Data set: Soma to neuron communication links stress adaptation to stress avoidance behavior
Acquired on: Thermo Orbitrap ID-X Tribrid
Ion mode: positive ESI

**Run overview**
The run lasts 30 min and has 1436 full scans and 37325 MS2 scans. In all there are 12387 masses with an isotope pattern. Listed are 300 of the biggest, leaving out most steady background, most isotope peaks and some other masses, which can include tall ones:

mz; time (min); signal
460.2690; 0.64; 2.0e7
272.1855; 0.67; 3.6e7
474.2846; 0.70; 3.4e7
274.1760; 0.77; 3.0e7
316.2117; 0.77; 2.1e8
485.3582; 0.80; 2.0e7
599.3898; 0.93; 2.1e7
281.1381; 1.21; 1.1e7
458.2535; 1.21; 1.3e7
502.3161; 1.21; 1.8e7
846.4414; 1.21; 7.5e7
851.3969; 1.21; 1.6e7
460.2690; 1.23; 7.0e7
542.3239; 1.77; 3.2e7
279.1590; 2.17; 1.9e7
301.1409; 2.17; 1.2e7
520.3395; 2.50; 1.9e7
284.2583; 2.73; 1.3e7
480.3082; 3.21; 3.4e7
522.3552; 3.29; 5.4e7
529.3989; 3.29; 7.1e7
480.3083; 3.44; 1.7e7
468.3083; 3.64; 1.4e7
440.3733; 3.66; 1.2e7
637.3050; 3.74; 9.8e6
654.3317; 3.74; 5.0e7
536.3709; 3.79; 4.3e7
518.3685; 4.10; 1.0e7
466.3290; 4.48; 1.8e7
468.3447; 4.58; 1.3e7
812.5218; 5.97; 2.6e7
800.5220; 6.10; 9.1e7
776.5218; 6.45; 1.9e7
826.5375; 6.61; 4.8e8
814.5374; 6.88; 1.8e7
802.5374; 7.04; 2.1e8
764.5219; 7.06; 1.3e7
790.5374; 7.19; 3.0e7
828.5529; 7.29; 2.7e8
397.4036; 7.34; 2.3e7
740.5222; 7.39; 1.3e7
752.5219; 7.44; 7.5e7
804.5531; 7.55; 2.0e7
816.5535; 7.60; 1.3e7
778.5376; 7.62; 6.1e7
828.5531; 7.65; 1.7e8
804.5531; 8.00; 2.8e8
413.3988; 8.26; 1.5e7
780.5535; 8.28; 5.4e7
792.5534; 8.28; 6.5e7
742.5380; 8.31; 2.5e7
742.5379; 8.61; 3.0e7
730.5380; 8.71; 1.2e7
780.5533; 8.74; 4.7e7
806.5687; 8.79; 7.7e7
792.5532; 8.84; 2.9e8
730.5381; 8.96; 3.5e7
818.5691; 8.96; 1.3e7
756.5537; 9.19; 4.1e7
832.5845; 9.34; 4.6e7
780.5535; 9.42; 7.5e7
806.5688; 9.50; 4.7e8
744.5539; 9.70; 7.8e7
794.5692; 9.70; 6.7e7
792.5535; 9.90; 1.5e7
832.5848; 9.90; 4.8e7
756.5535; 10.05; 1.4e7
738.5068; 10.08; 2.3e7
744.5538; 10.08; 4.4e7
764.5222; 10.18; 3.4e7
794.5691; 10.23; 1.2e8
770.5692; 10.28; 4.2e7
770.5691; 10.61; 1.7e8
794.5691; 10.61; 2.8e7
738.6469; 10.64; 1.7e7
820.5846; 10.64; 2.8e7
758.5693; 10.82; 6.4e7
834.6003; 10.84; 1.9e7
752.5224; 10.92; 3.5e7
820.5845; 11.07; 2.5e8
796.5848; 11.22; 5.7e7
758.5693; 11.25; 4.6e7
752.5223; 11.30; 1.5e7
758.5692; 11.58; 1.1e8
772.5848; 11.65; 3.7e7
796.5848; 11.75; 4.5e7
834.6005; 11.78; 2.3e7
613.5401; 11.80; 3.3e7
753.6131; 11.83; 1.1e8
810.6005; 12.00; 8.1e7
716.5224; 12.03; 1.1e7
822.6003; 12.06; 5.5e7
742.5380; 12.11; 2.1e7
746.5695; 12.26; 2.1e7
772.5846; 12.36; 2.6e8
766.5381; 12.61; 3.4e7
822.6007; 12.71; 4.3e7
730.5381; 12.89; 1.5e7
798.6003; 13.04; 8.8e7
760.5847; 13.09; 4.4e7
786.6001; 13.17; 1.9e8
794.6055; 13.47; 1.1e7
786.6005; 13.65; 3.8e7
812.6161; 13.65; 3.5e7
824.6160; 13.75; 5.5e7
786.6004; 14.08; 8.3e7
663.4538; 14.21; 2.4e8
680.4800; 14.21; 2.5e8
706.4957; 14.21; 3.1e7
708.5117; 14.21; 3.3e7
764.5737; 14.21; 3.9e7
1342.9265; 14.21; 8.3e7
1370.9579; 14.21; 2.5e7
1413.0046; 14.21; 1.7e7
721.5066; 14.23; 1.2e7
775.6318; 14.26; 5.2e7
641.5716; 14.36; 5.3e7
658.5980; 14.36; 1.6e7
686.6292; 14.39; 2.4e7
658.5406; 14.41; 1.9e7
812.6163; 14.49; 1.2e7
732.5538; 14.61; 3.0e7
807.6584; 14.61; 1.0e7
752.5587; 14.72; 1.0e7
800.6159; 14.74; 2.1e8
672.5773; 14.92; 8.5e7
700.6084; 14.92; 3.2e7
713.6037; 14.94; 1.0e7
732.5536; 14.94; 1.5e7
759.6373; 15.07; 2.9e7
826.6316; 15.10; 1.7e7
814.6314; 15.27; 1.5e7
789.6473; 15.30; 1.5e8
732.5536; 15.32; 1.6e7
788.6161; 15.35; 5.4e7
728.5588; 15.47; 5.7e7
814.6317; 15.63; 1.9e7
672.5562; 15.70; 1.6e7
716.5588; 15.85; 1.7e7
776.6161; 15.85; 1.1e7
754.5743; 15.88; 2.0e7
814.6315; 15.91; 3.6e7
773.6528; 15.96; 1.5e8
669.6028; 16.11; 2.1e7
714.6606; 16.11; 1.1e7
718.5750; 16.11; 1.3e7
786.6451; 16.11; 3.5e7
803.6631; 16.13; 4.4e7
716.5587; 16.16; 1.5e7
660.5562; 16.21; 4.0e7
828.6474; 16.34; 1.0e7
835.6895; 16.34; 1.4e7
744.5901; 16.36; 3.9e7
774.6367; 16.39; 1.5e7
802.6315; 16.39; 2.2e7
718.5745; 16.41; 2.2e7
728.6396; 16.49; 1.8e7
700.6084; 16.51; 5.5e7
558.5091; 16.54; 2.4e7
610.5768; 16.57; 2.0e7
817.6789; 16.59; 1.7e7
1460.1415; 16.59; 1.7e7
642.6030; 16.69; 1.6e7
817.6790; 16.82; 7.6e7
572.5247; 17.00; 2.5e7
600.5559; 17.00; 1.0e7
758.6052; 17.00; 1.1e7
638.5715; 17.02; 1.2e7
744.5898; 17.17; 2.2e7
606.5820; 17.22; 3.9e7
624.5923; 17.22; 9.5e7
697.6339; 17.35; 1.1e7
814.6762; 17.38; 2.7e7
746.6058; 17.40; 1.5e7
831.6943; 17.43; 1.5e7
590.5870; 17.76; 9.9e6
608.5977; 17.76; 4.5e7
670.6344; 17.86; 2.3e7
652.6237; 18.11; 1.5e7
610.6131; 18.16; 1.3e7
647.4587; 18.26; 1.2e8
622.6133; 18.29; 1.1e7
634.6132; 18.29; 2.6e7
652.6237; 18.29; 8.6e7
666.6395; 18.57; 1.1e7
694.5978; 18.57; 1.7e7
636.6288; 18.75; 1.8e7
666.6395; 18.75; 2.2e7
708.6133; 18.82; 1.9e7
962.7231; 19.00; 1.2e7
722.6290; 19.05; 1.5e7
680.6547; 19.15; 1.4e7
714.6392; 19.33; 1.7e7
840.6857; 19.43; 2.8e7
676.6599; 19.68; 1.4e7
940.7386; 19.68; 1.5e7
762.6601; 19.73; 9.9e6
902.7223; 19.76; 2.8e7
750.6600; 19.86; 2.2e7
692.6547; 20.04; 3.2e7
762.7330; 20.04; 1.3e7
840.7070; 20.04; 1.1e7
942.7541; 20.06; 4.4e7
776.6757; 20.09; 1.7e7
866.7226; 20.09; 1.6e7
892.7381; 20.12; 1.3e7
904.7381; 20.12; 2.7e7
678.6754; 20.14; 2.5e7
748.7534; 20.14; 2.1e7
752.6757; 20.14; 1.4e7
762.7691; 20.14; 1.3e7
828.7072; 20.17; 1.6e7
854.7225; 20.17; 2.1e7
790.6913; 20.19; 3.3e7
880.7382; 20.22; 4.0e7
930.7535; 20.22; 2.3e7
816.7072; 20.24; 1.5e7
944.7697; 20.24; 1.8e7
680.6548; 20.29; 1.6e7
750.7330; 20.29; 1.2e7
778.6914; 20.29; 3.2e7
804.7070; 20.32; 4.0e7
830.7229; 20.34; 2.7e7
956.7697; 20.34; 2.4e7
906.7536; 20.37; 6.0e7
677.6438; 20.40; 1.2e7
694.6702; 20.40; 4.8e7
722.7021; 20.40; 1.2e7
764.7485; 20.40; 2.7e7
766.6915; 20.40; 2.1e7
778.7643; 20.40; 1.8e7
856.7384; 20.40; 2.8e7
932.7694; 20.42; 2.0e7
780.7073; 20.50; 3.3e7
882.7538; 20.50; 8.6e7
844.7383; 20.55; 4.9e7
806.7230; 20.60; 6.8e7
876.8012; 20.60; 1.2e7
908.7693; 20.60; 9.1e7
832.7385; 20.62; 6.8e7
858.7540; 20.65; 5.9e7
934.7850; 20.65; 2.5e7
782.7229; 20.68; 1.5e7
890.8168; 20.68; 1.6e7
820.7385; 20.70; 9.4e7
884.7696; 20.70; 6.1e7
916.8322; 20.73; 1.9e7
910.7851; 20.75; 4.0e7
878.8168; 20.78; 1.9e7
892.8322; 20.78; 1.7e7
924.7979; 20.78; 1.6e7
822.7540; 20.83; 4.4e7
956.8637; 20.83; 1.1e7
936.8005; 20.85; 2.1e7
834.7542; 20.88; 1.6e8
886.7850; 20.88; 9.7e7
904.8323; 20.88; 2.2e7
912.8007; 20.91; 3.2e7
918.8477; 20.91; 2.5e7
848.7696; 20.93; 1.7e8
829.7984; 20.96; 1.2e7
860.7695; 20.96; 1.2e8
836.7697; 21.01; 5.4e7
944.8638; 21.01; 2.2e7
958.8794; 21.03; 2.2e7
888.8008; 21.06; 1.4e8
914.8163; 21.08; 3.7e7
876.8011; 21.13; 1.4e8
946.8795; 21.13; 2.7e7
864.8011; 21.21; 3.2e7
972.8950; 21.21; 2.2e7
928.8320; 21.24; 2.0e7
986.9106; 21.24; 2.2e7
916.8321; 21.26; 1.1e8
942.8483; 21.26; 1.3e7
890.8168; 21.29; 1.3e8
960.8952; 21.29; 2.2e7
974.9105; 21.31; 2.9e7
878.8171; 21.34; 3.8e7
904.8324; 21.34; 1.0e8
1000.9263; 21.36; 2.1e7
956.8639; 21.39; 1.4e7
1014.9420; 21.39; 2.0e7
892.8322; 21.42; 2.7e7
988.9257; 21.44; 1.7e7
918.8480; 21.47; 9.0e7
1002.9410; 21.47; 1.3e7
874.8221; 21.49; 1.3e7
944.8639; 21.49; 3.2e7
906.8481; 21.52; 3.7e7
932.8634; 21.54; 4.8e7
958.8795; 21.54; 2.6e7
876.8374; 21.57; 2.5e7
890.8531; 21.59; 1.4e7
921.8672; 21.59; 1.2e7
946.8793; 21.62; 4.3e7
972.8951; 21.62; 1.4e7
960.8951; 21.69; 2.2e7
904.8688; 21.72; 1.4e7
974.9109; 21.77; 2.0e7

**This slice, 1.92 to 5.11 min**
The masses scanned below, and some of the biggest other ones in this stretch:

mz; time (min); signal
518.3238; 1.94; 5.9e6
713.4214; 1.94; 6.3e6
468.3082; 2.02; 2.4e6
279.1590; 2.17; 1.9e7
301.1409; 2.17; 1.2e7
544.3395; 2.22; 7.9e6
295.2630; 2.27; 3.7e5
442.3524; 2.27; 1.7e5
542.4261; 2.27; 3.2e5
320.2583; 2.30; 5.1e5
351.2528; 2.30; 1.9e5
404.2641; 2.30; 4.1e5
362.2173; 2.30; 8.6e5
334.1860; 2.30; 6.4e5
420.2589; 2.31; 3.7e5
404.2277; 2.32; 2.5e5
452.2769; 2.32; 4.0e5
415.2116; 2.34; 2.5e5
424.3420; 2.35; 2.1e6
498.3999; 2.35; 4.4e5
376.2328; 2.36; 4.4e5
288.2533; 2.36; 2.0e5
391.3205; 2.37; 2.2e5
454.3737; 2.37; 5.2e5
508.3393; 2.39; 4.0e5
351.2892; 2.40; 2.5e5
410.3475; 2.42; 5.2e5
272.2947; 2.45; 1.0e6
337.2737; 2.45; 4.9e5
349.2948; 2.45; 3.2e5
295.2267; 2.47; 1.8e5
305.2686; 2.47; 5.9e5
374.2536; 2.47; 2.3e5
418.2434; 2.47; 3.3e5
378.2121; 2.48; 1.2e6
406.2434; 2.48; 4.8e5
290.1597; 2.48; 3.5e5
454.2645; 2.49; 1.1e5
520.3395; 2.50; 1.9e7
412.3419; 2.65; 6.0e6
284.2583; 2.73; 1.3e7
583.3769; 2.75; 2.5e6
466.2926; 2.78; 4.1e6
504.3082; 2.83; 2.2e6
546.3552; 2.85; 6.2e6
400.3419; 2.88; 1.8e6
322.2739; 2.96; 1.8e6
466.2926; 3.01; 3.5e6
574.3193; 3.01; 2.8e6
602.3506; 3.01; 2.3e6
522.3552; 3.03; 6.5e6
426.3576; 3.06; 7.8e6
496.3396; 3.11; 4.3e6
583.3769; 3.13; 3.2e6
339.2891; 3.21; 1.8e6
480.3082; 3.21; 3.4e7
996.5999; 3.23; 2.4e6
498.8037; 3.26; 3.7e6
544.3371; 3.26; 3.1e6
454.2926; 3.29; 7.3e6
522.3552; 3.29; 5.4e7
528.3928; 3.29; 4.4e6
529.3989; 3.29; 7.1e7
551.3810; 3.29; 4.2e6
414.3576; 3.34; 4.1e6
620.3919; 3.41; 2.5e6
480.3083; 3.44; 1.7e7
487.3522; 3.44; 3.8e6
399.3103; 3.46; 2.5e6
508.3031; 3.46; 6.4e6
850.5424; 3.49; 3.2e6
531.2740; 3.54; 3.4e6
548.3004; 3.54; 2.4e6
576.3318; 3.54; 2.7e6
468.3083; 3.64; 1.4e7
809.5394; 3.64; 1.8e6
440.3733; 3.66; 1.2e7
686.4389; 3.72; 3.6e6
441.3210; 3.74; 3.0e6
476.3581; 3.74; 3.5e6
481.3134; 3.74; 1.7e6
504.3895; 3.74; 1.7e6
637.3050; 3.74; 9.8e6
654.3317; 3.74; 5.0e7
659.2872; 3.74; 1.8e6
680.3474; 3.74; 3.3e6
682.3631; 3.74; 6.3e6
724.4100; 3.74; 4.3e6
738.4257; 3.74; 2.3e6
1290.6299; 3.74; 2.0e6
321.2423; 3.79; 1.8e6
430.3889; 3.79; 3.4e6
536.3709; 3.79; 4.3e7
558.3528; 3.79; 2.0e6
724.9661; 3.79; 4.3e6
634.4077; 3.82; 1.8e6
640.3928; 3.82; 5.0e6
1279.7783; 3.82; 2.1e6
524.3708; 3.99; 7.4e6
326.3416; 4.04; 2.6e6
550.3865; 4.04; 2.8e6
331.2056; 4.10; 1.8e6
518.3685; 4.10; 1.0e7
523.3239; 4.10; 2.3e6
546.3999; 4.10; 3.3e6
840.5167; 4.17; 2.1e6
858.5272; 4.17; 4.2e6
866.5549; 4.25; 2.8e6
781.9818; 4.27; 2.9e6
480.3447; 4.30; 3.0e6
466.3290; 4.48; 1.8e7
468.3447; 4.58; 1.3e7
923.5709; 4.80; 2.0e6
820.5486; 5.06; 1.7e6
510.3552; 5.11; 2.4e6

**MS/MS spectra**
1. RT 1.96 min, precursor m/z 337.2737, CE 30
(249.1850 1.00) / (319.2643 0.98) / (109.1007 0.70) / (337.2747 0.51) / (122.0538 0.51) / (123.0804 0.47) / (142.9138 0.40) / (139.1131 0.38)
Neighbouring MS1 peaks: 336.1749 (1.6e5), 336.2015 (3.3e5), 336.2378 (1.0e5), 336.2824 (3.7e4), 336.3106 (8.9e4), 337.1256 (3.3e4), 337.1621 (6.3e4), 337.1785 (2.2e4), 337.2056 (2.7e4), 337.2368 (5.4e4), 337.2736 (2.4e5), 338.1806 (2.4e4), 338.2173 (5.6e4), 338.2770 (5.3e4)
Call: The ion is C21H37O3+. This scan alone may not settle the call.

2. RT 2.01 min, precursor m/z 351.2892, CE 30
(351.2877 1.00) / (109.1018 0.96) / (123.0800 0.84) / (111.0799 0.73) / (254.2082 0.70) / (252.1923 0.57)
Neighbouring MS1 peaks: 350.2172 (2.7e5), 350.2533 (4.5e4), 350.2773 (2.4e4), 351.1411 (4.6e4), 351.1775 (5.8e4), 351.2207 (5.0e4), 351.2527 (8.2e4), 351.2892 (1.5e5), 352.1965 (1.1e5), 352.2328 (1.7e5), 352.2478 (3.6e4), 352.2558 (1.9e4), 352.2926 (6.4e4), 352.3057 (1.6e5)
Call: Ion formula probably C22H39O3+. (p = 0.86) The spectrum may be mixed.
Peak formulas, by exact mass: 109.1018 C8H13+; 111.0799 C7H11O+; 123.0800 C8H11O+; 351.2877 C22H39O3+ precursor
Candidates for C22H38O3 [M+H]+, with the chance of each: 26% 4-hydroxy-6-heptadecylpyran-2-one, CCCCCCCCCCCCCCCCCc1cc(O)cc(=O)o1; 3% (3-dodecyl-2-oxo-3-prop-2-enylcyclopentyl) acetate, C=CCC1(CCCCCCCCCCCC)CCC(OC(C)=O)C1=O; 71% not listed

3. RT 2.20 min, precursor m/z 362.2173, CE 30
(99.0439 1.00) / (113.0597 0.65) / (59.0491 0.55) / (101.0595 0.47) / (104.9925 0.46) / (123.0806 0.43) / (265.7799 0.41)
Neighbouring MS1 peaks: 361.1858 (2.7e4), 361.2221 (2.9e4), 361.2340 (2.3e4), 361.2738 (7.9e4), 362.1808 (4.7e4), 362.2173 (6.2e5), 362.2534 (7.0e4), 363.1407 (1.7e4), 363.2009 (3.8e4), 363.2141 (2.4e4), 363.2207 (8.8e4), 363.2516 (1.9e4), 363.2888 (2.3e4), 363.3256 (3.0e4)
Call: Likely formula C17H28O7 ([M+NH4]+, ion C17H32NO7+). This scan alone may not settle the call. (p = 0.75).
Peak formulas, by exact mass: 59.0491 C3H7O+; 99.0439 C5H7O2+; 101.0595 C5H9O2+; 113.0597 C6H9O2+; 123.0806 C8H11O+

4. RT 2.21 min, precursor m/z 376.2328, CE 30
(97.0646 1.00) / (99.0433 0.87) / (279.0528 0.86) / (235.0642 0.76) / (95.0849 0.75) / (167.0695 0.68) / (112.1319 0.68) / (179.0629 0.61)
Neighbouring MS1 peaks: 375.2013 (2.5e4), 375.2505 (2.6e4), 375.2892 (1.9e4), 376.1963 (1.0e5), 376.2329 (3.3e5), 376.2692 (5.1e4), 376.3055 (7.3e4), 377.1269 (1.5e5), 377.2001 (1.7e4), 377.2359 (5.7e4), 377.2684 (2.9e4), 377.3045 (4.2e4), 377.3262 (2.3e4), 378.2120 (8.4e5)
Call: Ion formula probably C18H34NO7+. This scan alone may not settle the call. (p = 0.80).
Peak formulas, by exact mass: 95.0849 C7H11+; 97.0646 C6H9O+; 99.0433 C5H7O2+; 167.0695 C9H11O3+

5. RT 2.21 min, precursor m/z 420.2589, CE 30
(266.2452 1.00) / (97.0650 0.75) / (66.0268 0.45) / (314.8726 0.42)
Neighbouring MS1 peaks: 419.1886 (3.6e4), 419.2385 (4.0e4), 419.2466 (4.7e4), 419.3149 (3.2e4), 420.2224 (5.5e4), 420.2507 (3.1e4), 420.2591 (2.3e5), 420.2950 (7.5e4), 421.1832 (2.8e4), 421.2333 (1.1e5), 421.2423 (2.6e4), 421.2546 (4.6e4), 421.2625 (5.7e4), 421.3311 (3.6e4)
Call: Ion formula probably C20H38NO8+. This scan alone may not settle the call.

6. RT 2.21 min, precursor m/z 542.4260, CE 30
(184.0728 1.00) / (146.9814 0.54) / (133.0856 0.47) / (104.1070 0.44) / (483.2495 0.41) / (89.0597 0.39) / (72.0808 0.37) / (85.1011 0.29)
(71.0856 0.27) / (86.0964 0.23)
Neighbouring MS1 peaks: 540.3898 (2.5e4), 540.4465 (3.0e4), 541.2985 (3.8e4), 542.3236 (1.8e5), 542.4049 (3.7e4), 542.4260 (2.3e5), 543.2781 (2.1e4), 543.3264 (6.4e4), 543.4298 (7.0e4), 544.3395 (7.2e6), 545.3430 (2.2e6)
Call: Fragments with one fitting formula: 133.0856 C6H13O3+, 104.1070 C5H14NO+, 89.0597 C4H9O2+, 86.0964 C5H12N+, 85.1011 C6H13+, 72.0808 C4H10N+, 71.0856 C5H11+. Often a marker: 133.0856 (polyethylene glycol unit), 104.1070 (choline), 89.0597 (polyethylene glycol unit); isomers are possible.

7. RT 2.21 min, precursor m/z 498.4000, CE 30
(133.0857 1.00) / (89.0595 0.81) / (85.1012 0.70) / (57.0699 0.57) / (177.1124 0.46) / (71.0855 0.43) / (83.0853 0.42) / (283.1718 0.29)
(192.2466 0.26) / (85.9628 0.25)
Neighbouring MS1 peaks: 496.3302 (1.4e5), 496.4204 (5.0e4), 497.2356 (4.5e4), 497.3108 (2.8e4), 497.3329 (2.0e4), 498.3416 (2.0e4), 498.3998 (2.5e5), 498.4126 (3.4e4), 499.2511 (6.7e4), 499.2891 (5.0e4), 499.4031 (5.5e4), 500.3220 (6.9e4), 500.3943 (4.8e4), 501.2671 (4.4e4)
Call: [M+NH4]+ of C25H52O8; a weak lead is CCCCCCCCCCCOCCOCCOCCOCCOCCOCCOCCO or something close to it. (p = 0.52).
Peak formulas, by exact mass: 57.0699 C4H9+; 71.0855 C5H11+; 83.0853 C6H11+; 85.1012 C6H13+; 89.0595 C4H9O2+; 133.0857 C6H13O3+; 177.1124 C8H17O4+

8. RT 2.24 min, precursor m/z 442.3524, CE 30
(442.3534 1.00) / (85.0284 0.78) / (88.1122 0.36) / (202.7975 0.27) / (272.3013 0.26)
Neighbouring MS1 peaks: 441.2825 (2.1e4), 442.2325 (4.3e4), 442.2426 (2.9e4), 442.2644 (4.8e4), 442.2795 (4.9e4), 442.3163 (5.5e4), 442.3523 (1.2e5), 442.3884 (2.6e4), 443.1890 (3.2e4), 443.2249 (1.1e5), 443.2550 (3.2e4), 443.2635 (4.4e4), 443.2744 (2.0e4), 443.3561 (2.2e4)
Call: Ion formula probably C25H48NO5+. This ion alone may not settle the call. (p = 0.59) The spectrum may be mixed.
Peak formulas, by exact mass: 85.0284 C4H5O2+; 88.1122 C5H14N+; 442.3534 C25H48NO5+ precursor

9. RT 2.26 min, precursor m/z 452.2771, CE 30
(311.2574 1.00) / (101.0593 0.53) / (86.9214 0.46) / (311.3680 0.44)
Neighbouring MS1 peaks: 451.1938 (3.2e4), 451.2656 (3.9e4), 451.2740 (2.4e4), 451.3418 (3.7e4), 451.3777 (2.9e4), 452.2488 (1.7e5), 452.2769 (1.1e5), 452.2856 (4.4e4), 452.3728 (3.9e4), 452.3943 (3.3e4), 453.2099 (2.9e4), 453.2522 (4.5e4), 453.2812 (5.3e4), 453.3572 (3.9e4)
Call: Ion formula probably C21H43NO7P+. (p = 0.72) Class: Glycerophospholipids. The spectrum may be mixed.
Peak formulas, by exact mass: 101.0593 C5H9O2+; 311.2574 C19H35O3+

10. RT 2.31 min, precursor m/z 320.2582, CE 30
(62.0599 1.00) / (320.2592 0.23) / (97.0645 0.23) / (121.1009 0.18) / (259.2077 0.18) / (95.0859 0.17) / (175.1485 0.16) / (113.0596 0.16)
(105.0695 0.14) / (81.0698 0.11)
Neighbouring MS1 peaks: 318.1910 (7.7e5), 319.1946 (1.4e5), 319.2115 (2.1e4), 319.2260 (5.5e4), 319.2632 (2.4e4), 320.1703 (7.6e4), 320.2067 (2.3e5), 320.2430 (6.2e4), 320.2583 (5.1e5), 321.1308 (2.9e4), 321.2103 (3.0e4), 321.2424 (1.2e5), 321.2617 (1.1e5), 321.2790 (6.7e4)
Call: Lipid: NAE 18:4 (C20H33NO2, [M+H]+). Double-bond position and branching are not determined.
Peak formulas, by exact mass: 62.0599 C2H8NO+; 81.0698 C6H9+; 95.0859 C7H11+; 97.0645 C6H9O+; 105.0695 C8H9+; 113.0596 C6H9O2+; 121.1009 C9H13+; 175.1485 C13H19+; 320.2592 C20H34NO2+ precursor

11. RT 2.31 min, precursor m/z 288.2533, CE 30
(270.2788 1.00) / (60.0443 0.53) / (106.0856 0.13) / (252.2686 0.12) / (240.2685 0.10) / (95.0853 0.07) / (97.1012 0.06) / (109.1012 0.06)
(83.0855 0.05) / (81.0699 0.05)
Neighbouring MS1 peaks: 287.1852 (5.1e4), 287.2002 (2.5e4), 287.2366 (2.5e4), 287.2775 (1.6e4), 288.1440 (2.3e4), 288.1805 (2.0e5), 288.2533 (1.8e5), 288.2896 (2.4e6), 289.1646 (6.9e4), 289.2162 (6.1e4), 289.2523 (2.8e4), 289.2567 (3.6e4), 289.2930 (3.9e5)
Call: The ion is C16H34NO3+. Much of the strong signal is not assigned to this ion. The spectrum may be mixed.

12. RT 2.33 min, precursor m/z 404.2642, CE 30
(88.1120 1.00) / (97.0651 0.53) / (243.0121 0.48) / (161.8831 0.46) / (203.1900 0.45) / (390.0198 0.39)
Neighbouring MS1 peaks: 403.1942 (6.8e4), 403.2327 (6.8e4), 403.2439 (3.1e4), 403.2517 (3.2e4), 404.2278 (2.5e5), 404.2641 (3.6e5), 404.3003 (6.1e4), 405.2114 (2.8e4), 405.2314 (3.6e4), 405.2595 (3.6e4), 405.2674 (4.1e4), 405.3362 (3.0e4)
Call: Ion formula probably C20H38NO7+. This scan alone may not settle the call. Much of the strong signal is not assigned to this ion.

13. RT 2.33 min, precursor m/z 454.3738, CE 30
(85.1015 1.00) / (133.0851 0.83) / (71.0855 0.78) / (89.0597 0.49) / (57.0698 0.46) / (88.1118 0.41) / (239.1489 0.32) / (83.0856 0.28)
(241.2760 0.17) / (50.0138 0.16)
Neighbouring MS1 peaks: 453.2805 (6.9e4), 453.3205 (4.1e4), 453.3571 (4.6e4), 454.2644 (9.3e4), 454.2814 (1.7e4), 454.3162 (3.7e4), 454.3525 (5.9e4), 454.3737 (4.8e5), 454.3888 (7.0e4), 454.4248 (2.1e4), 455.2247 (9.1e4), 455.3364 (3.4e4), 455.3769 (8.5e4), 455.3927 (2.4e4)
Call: The ion is C23H52NO7+. (p = 0.99). Class: Organooxygen compounds.
Peak formulas, by exact mass: 57.0698 C4H9+; 71.0855 C5H11+; 83.0856 C6H11+; 85.1015 C6H13+; 89.0597 C4H9O2+; 133.0851 C6H13O3+; 239.1489 C10H23O6+

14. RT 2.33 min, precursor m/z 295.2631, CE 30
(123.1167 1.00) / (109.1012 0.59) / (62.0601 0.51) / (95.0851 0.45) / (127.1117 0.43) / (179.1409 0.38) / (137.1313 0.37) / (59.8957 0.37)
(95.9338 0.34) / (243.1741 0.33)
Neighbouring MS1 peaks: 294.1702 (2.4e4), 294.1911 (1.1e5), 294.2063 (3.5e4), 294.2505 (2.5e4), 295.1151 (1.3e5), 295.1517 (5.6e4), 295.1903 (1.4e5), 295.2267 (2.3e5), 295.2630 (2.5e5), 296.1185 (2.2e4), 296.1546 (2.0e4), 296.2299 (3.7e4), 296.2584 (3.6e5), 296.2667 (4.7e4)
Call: Ion formula probably C19H35O2+. (p = 0.86) The spectrum may be mixed.
Peak formulas, by exact mass: 95.0851 C7H11+; 109.1012 C8H13+; 123.1167 C9H15+; 127.1117 C8H15O+; 137.1313 C10H17+

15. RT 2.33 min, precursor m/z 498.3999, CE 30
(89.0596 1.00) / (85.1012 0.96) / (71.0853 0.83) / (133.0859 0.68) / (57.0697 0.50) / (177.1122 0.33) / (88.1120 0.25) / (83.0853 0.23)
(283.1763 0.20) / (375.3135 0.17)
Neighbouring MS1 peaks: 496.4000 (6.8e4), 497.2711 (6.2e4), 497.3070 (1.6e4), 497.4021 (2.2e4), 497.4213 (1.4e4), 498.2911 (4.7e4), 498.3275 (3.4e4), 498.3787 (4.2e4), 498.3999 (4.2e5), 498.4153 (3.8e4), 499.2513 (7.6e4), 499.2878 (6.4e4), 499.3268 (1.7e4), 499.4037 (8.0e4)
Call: The ion is C25H56NO8+. (p = 1.00).
Peak formulas, by exact mass: 57.0697 C4H9+; 71.0853 C5H11+; 83.0853 C6H11+; 85.1012 C6H13+; 89.0596 C4H9O2+; 133.0859 C6H13O3+; 177.1122 C8H17O4+

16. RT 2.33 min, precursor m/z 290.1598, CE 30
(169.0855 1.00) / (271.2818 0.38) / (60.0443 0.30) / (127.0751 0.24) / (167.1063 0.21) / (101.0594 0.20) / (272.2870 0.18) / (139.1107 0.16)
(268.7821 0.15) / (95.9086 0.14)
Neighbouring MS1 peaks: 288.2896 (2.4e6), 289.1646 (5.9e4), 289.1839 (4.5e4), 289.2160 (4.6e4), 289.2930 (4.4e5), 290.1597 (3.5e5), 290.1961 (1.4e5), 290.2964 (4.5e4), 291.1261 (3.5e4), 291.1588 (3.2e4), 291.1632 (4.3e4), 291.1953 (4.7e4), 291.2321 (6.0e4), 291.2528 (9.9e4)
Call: Ion formula probably C13H24NO6+. (p = 0.81).
Peak formulas, by exact mass: 60.0443 C2H6NO+; 101.0594 C5H9O2+; 127.0751 C7H11O2+; 139.1107 C9H15O+; 167.1063 C10H15O2+; 169.0855 C9H13O3+

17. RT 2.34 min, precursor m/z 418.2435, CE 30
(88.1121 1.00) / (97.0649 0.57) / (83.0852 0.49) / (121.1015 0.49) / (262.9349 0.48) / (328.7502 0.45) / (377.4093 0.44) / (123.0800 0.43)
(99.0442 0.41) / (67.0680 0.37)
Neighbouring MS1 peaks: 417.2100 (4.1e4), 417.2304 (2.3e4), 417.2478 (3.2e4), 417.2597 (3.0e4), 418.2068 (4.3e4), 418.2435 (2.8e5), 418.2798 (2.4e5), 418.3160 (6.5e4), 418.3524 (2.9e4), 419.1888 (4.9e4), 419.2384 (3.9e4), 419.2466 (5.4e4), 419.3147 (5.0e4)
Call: Ion formula probably C20H36NO8+. This scan alone may not settle the call. (p = 0.71) The spectrum may be mixed.
Peak formulas, by exact mass: 83.0852 C6H11+; 88.1121 C5H14N+; 97.0649 C6H9O+; 99.0442 C5H7O2+; 121.1015 C9H13+; 123.0800 C8H11O+

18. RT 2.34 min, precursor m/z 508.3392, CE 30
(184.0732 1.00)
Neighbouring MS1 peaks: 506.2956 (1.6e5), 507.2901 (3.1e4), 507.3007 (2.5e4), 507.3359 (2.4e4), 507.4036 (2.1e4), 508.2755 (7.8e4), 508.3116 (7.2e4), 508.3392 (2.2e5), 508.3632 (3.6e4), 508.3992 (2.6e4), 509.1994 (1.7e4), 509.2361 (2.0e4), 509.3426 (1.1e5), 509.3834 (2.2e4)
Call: Probably LPC 17:1, C25H50NO7P, as [M+H]+. (p = 0.72).
Peak formulas, by exact mass: 184.0732 C5H15NO4P+

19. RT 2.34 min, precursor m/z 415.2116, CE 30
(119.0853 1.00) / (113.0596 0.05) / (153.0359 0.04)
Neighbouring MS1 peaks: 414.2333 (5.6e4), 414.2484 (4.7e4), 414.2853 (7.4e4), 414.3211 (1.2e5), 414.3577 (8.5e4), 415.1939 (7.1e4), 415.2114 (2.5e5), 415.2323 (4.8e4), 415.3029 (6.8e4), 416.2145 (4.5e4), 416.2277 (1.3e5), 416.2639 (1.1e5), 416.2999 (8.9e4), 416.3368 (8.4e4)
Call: Ion formula probably C24H31O6+. (p = 0.66) The spectrum may be mixed.
Peak formulas, by exact mass: 113.0596 C6H9O2+; 119.0853 C9H11+
Candidates for C24H32O7 [M+H-H2O]+, with the chance of each: 26% Schizandrin, COc1cc2c(c(OC)c1OC)-c1c(cc(OC)c(OC)c1OC)CC(C)(O)C(C)C2; 74% not listed

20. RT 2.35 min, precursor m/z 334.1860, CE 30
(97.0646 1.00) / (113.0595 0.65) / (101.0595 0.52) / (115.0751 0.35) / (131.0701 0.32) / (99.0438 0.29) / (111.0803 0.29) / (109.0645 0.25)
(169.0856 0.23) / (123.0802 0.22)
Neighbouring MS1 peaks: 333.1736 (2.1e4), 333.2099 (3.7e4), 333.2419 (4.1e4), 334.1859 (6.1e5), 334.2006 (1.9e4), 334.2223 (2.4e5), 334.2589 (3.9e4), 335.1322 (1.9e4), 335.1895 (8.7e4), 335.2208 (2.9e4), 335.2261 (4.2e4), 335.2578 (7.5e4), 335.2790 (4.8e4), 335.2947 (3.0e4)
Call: The ion is C15H28NO7+. (p = 0.98).
Peak formulas, by exact mass: 97.0646 C6H9O+; 99.0438 C5H7O2+; 101.0595 C5H9O2+; 109.0645 C7H9O+; 111.0803 C7H11O+; 113.0595 C6H9O2+; 115.0751 C6H11O2+; 123.0802 C8H11O+; 131.0701 C6H11O3+; 169.0856 C9H13O3+

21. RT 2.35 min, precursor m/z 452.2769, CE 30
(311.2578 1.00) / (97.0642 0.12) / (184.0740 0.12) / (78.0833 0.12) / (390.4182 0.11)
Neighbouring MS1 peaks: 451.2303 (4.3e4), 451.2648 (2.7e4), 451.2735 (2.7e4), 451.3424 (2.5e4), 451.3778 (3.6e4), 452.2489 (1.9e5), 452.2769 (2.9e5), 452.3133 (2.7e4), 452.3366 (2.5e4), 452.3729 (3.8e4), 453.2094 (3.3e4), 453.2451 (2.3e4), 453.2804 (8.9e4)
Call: The ion is C21H43NO7P+. (p = 0.90).
Peak formulas, by exact mass: 97.0642 C6H9O+; 311.2578 C19H35O3+

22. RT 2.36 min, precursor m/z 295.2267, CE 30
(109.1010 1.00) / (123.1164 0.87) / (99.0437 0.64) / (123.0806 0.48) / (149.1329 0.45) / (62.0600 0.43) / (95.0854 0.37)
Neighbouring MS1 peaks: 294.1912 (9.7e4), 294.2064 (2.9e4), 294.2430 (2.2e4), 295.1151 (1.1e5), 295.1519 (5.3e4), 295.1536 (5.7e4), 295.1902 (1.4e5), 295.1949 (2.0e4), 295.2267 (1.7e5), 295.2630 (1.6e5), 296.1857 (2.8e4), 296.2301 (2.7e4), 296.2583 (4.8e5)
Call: The ion is C18H31O3+. (p = 0.99).
Peak formulas, by exact mass: 95.0854 C7H11+; 99.0437 C5H7O2+; 109.1010 C8H13+; 123.0806 C8H11O+; 123.1164 C9H15+; 149.1329 C11H17+

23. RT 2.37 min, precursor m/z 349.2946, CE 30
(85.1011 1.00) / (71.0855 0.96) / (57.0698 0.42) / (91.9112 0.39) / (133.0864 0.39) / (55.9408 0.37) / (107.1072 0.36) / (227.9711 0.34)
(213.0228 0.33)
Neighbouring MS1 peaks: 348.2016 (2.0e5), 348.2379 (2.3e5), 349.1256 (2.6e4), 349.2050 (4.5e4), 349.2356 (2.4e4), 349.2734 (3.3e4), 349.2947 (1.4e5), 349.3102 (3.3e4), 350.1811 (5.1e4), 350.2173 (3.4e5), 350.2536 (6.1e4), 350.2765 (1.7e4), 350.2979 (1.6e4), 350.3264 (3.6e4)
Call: Ion formula probably C19H41O5+. (p = 0.70) The spectrum may be mixed.
Peak formulas, by exact mass: 57.0698 C4H9+; 71.0855 C5H11+; 85.1011 C6H13+
Candidates for C19H40O5 [M+H]+, with the chance of each: 16% 2-[2-[2-(2-undecoxyethoxy)ethoxy]ethoxy]ethanol, CCCCCCCCCCCOCCOCCOCCOCCO; 84% not listed

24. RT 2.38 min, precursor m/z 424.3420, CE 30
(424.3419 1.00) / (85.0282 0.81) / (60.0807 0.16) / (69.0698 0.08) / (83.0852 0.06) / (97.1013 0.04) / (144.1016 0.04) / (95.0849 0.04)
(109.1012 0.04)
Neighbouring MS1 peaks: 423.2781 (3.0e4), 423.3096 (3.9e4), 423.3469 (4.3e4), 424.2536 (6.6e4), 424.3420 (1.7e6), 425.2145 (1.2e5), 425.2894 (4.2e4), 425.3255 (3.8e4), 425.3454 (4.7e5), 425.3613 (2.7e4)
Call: The ion is C25H46NO4+. (p = 1.00).
Peak formulas, by exact mass: 60.0807 C3H10N+; 69.0698 C5H9+; 83.0852 C6H11+; 85.0282 C4H5O2+; 95.0849 C7H11+; 97.1013 C7H13+; 109.1012 C8H13+; 144.1016 C7H14NO2+; 424.3419 C25H46NO4+ precursor

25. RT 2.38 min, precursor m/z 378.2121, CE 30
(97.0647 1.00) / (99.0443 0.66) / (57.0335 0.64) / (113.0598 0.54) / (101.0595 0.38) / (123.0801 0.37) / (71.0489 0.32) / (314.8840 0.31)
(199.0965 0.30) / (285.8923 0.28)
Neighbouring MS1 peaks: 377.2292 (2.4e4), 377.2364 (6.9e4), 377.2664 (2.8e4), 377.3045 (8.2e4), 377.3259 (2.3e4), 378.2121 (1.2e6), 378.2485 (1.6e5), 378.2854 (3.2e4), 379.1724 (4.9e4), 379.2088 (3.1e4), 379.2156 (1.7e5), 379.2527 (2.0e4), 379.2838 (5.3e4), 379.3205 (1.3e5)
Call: The ion is C17H32NO8+. (p = 0.98).
Peak formulas, by exact mass: 57.0335 C3H5O+; 71.0489 C4H7O+; 97.0647 C6H9O+; 99.0443 C5H7O2+; 101.0595 C5H9O2+; 113.0598 C6H9O2+; 123.0801 C8H11O+; 199.0965 C10H15O4+

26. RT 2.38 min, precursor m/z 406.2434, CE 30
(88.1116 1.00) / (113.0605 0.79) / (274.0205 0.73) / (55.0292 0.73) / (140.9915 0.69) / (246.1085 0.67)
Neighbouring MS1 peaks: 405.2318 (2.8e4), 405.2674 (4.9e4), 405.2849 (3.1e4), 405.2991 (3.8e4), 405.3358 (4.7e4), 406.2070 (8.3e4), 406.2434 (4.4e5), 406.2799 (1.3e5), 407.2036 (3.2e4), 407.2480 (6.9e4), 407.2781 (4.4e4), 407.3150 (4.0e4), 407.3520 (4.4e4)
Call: Ion formula probably C19H36NO8+. This scan alone may not settle the call.

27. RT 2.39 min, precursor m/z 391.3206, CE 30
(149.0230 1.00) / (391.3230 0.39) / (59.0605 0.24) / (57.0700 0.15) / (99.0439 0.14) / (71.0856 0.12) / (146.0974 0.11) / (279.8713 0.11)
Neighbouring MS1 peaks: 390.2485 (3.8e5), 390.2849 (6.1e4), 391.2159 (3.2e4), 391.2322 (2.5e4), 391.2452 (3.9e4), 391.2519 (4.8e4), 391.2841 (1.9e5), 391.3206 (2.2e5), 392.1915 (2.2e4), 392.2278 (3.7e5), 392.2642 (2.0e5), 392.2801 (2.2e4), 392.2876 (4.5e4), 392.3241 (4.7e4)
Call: The ion is C25H43O3+. The spectrum may be mixed.

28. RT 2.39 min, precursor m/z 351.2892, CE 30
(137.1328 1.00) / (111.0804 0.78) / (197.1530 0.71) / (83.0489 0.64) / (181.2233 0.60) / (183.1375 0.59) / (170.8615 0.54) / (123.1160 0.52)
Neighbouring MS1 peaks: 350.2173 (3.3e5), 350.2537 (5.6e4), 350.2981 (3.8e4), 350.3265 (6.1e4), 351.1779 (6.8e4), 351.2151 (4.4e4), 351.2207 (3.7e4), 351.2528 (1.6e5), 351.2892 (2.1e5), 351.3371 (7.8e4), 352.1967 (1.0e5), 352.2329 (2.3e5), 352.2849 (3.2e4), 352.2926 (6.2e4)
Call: Ion formula probably C22H39O3+. (p = 0.53) The spectrum may be mixed.
Peak formulas, by exact mass: 83.0489 C5H7O+; 111.0804 C7H11O+; 123.1160 C9H15+; 137.1328 C10H17+; 183.1375 C11H19O2+; 197.1530 C12H21O2+

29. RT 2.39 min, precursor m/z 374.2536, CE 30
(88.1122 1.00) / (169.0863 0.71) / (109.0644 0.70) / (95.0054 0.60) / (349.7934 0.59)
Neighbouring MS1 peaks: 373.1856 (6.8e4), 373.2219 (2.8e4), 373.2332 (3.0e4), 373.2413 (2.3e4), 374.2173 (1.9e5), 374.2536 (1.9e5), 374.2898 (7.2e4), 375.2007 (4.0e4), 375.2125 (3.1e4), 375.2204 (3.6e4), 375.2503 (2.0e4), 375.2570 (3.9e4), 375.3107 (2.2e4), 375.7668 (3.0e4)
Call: The ion is C19H36NO6+. (p = 0.90).
Peak formulas, by exact mass: 88.1122 C5H14N+; 109.0644 C7H9O+; 169.0863 C9H13O3+

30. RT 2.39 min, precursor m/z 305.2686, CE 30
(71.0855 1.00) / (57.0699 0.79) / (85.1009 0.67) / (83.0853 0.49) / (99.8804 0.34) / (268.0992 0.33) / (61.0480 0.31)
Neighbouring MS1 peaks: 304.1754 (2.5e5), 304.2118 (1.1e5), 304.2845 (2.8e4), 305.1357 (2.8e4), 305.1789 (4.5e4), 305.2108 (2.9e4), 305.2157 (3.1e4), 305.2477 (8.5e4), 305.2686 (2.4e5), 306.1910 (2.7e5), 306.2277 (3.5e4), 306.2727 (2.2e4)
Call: Likely formula C17H36O4 ([M+H]+, ion C17H37O4+). (p = 0.92).
Peak formulas, by exact mass: 57.0699 C4H9+; 71.0855 C5H11+; 83.0853 C6H11+; 85.1009 C6H13+

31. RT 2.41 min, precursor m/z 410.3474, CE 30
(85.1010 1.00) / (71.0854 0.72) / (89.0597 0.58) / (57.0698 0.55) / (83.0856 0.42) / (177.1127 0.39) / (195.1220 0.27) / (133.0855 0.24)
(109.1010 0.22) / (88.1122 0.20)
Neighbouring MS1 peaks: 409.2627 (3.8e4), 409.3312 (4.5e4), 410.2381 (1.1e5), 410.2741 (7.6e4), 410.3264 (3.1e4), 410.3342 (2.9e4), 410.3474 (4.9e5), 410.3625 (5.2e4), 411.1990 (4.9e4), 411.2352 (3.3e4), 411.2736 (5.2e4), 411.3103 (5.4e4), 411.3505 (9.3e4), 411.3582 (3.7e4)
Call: The ion is C21H48NO6+. (p = 0.99).
Peak formulas, by exact mass: 57.0698 C4H9+; 71.0854 C5H11+; 83.0856 C6H11+; 85.1010 C6H13+; 109.1010 C8H13+; 195.1220 C8H19O5+

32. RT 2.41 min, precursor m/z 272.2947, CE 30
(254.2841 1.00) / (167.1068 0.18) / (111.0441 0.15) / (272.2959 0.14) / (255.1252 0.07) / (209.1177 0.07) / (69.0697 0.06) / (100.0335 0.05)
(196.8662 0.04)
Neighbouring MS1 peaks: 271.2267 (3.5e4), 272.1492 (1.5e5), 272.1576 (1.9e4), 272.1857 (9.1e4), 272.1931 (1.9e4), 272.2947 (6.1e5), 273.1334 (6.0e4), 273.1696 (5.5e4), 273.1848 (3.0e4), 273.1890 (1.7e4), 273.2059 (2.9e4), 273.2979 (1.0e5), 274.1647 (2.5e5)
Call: Likely formula C17H37NO ([M+H]+, ion C17H38NO+). (p = 0.97).
Peak formulas, by exact mass: 69.0697 C5H9+; 254.2841 C17H36N+; 272.2959 C17H38NO+ precursor

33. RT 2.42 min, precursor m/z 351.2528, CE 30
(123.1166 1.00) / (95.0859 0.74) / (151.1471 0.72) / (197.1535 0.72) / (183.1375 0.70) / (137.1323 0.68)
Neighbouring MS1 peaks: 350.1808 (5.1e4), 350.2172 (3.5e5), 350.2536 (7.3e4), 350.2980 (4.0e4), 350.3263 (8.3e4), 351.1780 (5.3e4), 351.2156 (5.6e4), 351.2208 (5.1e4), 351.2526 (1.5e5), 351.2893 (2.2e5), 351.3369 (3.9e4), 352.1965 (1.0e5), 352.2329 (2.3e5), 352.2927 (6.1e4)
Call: The ion is C21H35O4+. (p = 0.93).
Peak formulas, by exact mass: 95.0859 C7H11+; 123.1166 C9H15+; 137.1323 C10H17+; 151.1471 C11H19+; 183.1375 C11H19O2+; 197.1535 C12H21O2+

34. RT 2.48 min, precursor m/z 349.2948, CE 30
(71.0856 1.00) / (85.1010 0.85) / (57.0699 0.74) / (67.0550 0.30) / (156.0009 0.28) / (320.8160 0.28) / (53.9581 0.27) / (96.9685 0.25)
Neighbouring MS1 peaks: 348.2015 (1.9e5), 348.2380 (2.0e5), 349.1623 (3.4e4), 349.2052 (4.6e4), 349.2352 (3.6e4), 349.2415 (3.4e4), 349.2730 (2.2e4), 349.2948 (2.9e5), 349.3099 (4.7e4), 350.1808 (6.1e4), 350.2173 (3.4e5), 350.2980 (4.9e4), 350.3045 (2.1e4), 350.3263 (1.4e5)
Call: The ion is C19H41O5+. (p = 0.98).
Peak formulas, by exact mass: 57.0699 C4H9+; 67.0550 C5H7+; 71.0856 C5H11+; 85.1010 C6H13+

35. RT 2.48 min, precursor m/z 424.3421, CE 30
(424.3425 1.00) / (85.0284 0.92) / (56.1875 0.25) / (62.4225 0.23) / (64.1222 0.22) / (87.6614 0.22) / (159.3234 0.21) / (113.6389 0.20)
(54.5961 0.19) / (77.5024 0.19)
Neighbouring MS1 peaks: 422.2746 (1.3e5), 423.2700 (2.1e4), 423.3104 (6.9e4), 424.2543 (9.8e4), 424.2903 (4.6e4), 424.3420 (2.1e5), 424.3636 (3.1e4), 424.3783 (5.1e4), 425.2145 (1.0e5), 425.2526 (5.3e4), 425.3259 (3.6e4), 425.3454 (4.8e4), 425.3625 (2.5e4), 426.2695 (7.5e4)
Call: Ion formula probably C25H46NO4+. This scan alone may not settle the call. The spectrum may be mixed.

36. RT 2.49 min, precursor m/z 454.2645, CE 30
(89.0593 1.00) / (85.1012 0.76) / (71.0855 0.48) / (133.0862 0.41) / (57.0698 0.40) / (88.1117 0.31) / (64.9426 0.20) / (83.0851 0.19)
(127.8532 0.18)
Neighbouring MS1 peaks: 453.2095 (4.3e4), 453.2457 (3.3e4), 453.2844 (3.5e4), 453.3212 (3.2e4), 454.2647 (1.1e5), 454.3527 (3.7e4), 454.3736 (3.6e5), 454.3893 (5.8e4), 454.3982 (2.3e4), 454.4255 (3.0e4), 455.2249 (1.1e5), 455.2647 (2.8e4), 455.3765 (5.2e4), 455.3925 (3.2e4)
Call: Candidate ion formulas, none certain: C20H40NO10+, score 0.88. Under C20H40NO10+: peaks explained: 133.0862 C6H13O3+, 89.0593 C4H9O2+, 85.1012 C6H13+, 83.0851 C6H11+, 71.0855 C5H11+, 57.0698 C4H9+. The spectrum may be mixed.

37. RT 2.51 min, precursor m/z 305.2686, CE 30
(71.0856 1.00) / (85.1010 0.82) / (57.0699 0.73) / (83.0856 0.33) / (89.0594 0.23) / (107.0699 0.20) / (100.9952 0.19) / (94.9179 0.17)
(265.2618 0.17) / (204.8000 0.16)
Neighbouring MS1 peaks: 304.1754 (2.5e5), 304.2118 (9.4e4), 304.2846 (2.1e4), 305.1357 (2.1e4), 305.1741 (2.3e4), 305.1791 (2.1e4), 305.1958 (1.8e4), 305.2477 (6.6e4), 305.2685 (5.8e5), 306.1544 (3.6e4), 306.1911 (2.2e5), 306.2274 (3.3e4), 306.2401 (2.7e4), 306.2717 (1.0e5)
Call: Likely formula C17H36O4 ([M+H]+, ion C17H37O4+). (p = 0.97). Class: Organooxygen compounds.
Peak formulas, by exact mass: 57.0699 C4H9+; 71.0856 C5H11+; 83.0856 C6H11+; 85.1010 C6H13+; 107.0699 C4H11O3+
Candidates for C17H36O4 [M+H]+, with the chance of each: 17% 2-[2-(2-undecoxyethoxy)ethoxy]ethanol, CCCCCCCCCCCOCCOCCOCCO; 13% 2-[2-[2-(8-methyldecoxy)ethoxy]ethoxy]ethanol, CCC(C)CCCCCCCOCCOCCOCCO; 70% not listed

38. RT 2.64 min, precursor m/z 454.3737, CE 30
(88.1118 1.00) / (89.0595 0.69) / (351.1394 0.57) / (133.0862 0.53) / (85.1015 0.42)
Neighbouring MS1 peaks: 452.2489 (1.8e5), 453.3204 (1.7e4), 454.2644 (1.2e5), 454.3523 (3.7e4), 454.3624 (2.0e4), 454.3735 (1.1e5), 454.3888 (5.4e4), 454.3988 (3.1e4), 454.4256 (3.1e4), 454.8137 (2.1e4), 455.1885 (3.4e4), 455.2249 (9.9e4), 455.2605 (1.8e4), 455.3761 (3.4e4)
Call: Ion formula probably C23H52NO7+. This scan alone may not settle the call. (p = 0.78) The spectrum may be mixed.
Peak formulas, by exact mass: 85.1015 C6H13+; 89.0595 C4H9O2+; 133.0862 C6H13O3+

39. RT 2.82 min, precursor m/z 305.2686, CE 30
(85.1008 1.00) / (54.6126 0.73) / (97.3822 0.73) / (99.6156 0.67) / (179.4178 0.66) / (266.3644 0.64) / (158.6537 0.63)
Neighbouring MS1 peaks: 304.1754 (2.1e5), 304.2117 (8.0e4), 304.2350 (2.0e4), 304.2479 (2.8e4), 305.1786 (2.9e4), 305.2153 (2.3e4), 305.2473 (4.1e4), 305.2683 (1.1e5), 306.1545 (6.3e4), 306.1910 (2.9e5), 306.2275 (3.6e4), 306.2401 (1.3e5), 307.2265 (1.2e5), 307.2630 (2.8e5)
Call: The ion is C17H37O4+. This scan alone may not settle the call. Much of the strong signal is not assigned to this ion.

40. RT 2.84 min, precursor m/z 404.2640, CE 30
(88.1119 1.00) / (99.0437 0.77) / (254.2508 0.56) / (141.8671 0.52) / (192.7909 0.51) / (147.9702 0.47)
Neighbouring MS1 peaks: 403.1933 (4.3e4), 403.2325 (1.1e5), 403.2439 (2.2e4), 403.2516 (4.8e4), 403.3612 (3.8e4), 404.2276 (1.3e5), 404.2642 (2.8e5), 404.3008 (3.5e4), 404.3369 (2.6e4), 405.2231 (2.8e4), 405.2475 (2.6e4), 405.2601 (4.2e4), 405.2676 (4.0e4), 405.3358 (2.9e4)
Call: Ion formula probably C20H38NO7+. This scan alone may not settle the call. Much of the strong signal is not assigned to this ion.

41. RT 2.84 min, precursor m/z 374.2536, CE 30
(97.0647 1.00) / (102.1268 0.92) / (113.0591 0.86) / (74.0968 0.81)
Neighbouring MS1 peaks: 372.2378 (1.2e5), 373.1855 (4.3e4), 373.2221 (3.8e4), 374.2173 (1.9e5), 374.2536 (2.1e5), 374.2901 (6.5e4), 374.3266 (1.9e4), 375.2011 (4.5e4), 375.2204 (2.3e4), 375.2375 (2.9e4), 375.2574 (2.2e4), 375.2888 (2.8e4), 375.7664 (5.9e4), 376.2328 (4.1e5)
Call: The ion is C19H36NO6+. (p = 0.91).
Peak formulas, by exact mass: 74.0968 C4H12N+; 97.0647 C6H9O+; 102.1268 C6H16N+; 113.0591 C6H9O2+

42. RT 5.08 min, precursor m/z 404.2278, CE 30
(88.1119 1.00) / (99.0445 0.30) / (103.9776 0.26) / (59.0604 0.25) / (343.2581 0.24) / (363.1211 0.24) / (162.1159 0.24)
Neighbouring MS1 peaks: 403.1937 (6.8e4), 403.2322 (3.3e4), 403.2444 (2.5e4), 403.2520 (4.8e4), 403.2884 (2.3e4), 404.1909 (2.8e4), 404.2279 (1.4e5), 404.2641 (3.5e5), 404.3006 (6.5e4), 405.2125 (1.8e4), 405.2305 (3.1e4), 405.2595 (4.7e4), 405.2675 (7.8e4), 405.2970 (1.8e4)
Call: Fragments with one fitting formula: 88.1119 C5H14N+, 59.0604 C2H7N2+. The spectrum may be mixed.

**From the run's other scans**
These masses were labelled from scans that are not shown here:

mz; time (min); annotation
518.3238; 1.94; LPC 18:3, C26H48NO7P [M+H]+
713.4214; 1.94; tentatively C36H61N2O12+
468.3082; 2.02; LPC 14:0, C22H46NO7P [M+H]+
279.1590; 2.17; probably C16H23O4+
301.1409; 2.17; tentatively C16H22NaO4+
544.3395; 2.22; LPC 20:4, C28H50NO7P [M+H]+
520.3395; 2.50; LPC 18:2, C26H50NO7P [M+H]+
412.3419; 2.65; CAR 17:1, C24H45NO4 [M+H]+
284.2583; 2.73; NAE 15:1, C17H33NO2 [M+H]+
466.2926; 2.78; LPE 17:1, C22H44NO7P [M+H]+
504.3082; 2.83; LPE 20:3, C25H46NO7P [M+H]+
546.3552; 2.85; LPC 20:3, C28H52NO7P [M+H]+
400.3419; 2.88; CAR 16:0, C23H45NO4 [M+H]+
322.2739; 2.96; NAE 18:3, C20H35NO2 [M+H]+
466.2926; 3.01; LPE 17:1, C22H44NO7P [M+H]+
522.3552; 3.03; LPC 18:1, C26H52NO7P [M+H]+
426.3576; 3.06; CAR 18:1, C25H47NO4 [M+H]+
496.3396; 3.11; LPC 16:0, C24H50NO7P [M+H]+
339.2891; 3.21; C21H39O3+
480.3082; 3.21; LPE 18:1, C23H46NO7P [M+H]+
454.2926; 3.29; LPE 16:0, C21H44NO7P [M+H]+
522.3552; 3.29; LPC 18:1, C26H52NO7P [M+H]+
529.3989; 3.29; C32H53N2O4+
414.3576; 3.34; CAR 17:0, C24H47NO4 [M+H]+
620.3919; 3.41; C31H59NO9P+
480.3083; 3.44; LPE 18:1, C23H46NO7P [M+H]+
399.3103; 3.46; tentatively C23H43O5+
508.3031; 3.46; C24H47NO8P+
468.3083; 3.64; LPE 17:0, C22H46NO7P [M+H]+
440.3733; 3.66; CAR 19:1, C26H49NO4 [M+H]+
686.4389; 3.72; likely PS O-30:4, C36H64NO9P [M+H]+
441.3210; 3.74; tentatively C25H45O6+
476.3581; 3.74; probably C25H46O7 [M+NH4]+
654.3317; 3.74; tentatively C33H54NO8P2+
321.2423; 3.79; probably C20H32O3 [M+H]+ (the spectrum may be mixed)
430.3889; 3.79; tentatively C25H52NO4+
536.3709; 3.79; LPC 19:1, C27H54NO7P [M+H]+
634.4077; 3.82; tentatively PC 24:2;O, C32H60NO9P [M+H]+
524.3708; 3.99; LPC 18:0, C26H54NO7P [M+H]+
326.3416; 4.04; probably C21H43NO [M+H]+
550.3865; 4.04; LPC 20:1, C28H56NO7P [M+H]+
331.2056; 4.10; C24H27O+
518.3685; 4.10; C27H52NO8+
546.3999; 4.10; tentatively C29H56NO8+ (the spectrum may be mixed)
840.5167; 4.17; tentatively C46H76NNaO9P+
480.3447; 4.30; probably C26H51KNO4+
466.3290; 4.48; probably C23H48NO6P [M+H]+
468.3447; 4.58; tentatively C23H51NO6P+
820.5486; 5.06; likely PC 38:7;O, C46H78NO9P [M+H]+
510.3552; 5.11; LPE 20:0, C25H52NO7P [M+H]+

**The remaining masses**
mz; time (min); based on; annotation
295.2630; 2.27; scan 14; tentatively C19H35O2+ (the spectrum may be mixed)
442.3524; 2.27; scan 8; tentatively C25H48NO5+ (the spectrum may be mixed)
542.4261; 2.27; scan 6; unlabelled
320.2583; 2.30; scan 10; NAE 18:4, C20H33NO2 [M+H]+
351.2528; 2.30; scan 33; C21H35O4+
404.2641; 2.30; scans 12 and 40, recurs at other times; tentatively C20H38NO7+ (the spectrum may be mixed) (perhaps background, or a peak's tail)
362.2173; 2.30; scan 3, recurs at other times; probably C17H28O7 [M+NH4]+ (perhaps background, or a peak's tail)
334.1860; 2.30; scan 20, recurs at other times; C15H28NO7+ (perhaps background, or a peak's tail)
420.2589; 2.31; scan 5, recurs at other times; tentatively C20H38NO8+ (perhaps background, or a peak's tail)
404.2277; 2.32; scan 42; unlabelled
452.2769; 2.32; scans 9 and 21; tentatively C21H43NO7P+ (the spectrum may be mixed)
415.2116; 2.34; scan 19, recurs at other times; tentatively C24H31O6+ (the spectrum may be mixed) (perhaps background, or a peak's tail)
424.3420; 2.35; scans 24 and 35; C25H46NO4+
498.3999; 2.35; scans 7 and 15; tentatively CCCCCCCCCCCOCCOCCOCCOCCOCCOCCOCCO or an isomer, C25H52O8 [M+NH4]+, usually a lab contaminant
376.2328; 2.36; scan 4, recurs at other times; tentatively C18H34NO7+ (perhaps background, or a peak's tail)
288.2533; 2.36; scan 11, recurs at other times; probably C16H34NO3+ (the spectrum may be mixed) (perhaps background, or a peak's tail)
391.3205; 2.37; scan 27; probably C25H43O3+ (the spectrum may be mixed)
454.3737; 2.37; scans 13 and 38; C23H52NO7+
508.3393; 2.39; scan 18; likely LPC 17:1, C25H50NO7P [M+H]+, often an added standard
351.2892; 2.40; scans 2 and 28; tentatively C22H39O3+ (the spectrum may be mixed)
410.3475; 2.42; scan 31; C21H48NO6+
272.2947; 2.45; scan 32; probably C17H37NO [M+H]+
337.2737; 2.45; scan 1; probably C21H37O3+
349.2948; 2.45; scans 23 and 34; tentatively C19H41O5+ (the spectrum may be mixed)
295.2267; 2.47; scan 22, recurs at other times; C18H31O3+ (perhaps background, or a peak's tail)
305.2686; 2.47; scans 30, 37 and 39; probably C17H36O4 [M+H]+
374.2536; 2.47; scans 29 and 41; C19H36NO6+
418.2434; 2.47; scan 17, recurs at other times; tentatively C20H36NO8+ (the spectrum may be mixed) (perhaps background, or a peak's tail)
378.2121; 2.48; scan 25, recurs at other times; C17H32NO8+ (perhaps background, or a peak's tail)
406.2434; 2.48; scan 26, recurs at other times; tentatively C19H36NO8+ (perhaps background, or a peak's tail)
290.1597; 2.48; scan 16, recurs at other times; tentatively C13H24NO6+ (perhaps background, or a peak's tail)
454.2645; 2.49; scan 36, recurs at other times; unlabelled (perhaps background, or a peak's tail)
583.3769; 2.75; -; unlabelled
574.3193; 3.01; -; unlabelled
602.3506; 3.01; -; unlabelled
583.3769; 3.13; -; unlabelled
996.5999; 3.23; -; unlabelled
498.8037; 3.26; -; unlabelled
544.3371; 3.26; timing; probably [M+Na]+ of the molecule that gives 522.3552 (LPC 18:1)
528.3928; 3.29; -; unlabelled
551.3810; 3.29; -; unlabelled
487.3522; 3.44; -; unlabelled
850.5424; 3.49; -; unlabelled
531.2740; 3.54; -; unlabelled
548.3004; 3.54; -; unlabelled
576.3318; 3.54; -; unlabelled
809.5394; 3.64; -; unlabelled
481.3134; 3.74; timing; probably [M+Na]+ of the molecule that gives 476.3581 (C25H46O7)
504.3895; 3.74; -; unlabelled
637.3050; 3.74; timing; probably [M+H]+ of the molecule that gives 654.3317 (tentatively C33H50O8P2)
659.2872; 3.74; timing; probably [M+Na]+ of the molecule that gives 654.3317 (tentatively C33H50O8P2)
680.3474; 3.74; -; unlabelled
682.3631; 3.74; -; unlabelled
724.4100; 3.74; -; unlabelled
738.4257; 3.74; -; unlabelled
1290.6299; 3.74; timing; probably [2M+NH4]+ of the molecule that gives 654.3317 (tentatively C33H50O8P2)
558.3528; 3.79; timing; probably [M+Na]+ of the molecule that gives 536.3709 (LPC 19:1)
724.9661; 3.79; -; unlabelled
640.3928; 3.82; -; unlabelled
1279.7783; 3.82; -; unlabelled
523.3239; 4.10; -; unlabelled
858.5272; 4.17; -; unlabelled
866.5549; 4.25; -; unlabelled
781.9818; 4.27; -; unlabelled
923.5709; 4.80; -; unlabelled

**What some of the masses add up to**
- At 3.29 min, 2 masses probably come from one molecule, LPC 18:1 (C26H52NO7P): 522.3552 [M+H]+ and 544.3371 [M+Na]+.
- At 3.74 min, 2 masses probably come from one molecule, C25H46O7: 476.3581 [M+NH4]+ and 481.3134 [M+Na]+.
- At 3.74 min, 4 masses probably come from one molecule, C33H50O8P2: 654.3317 [M+NH4]+, 637.3050 [M+H]+, 659.2872 [M+Na]+ and 1290.6299 [2M+NH4]+.
- At 3.79 min, 2 masses probably come from one molecule, LPC 19:1 (C27H54NO7P): 536.3709 [M+H]+ and 558.3528 [M+Na]+.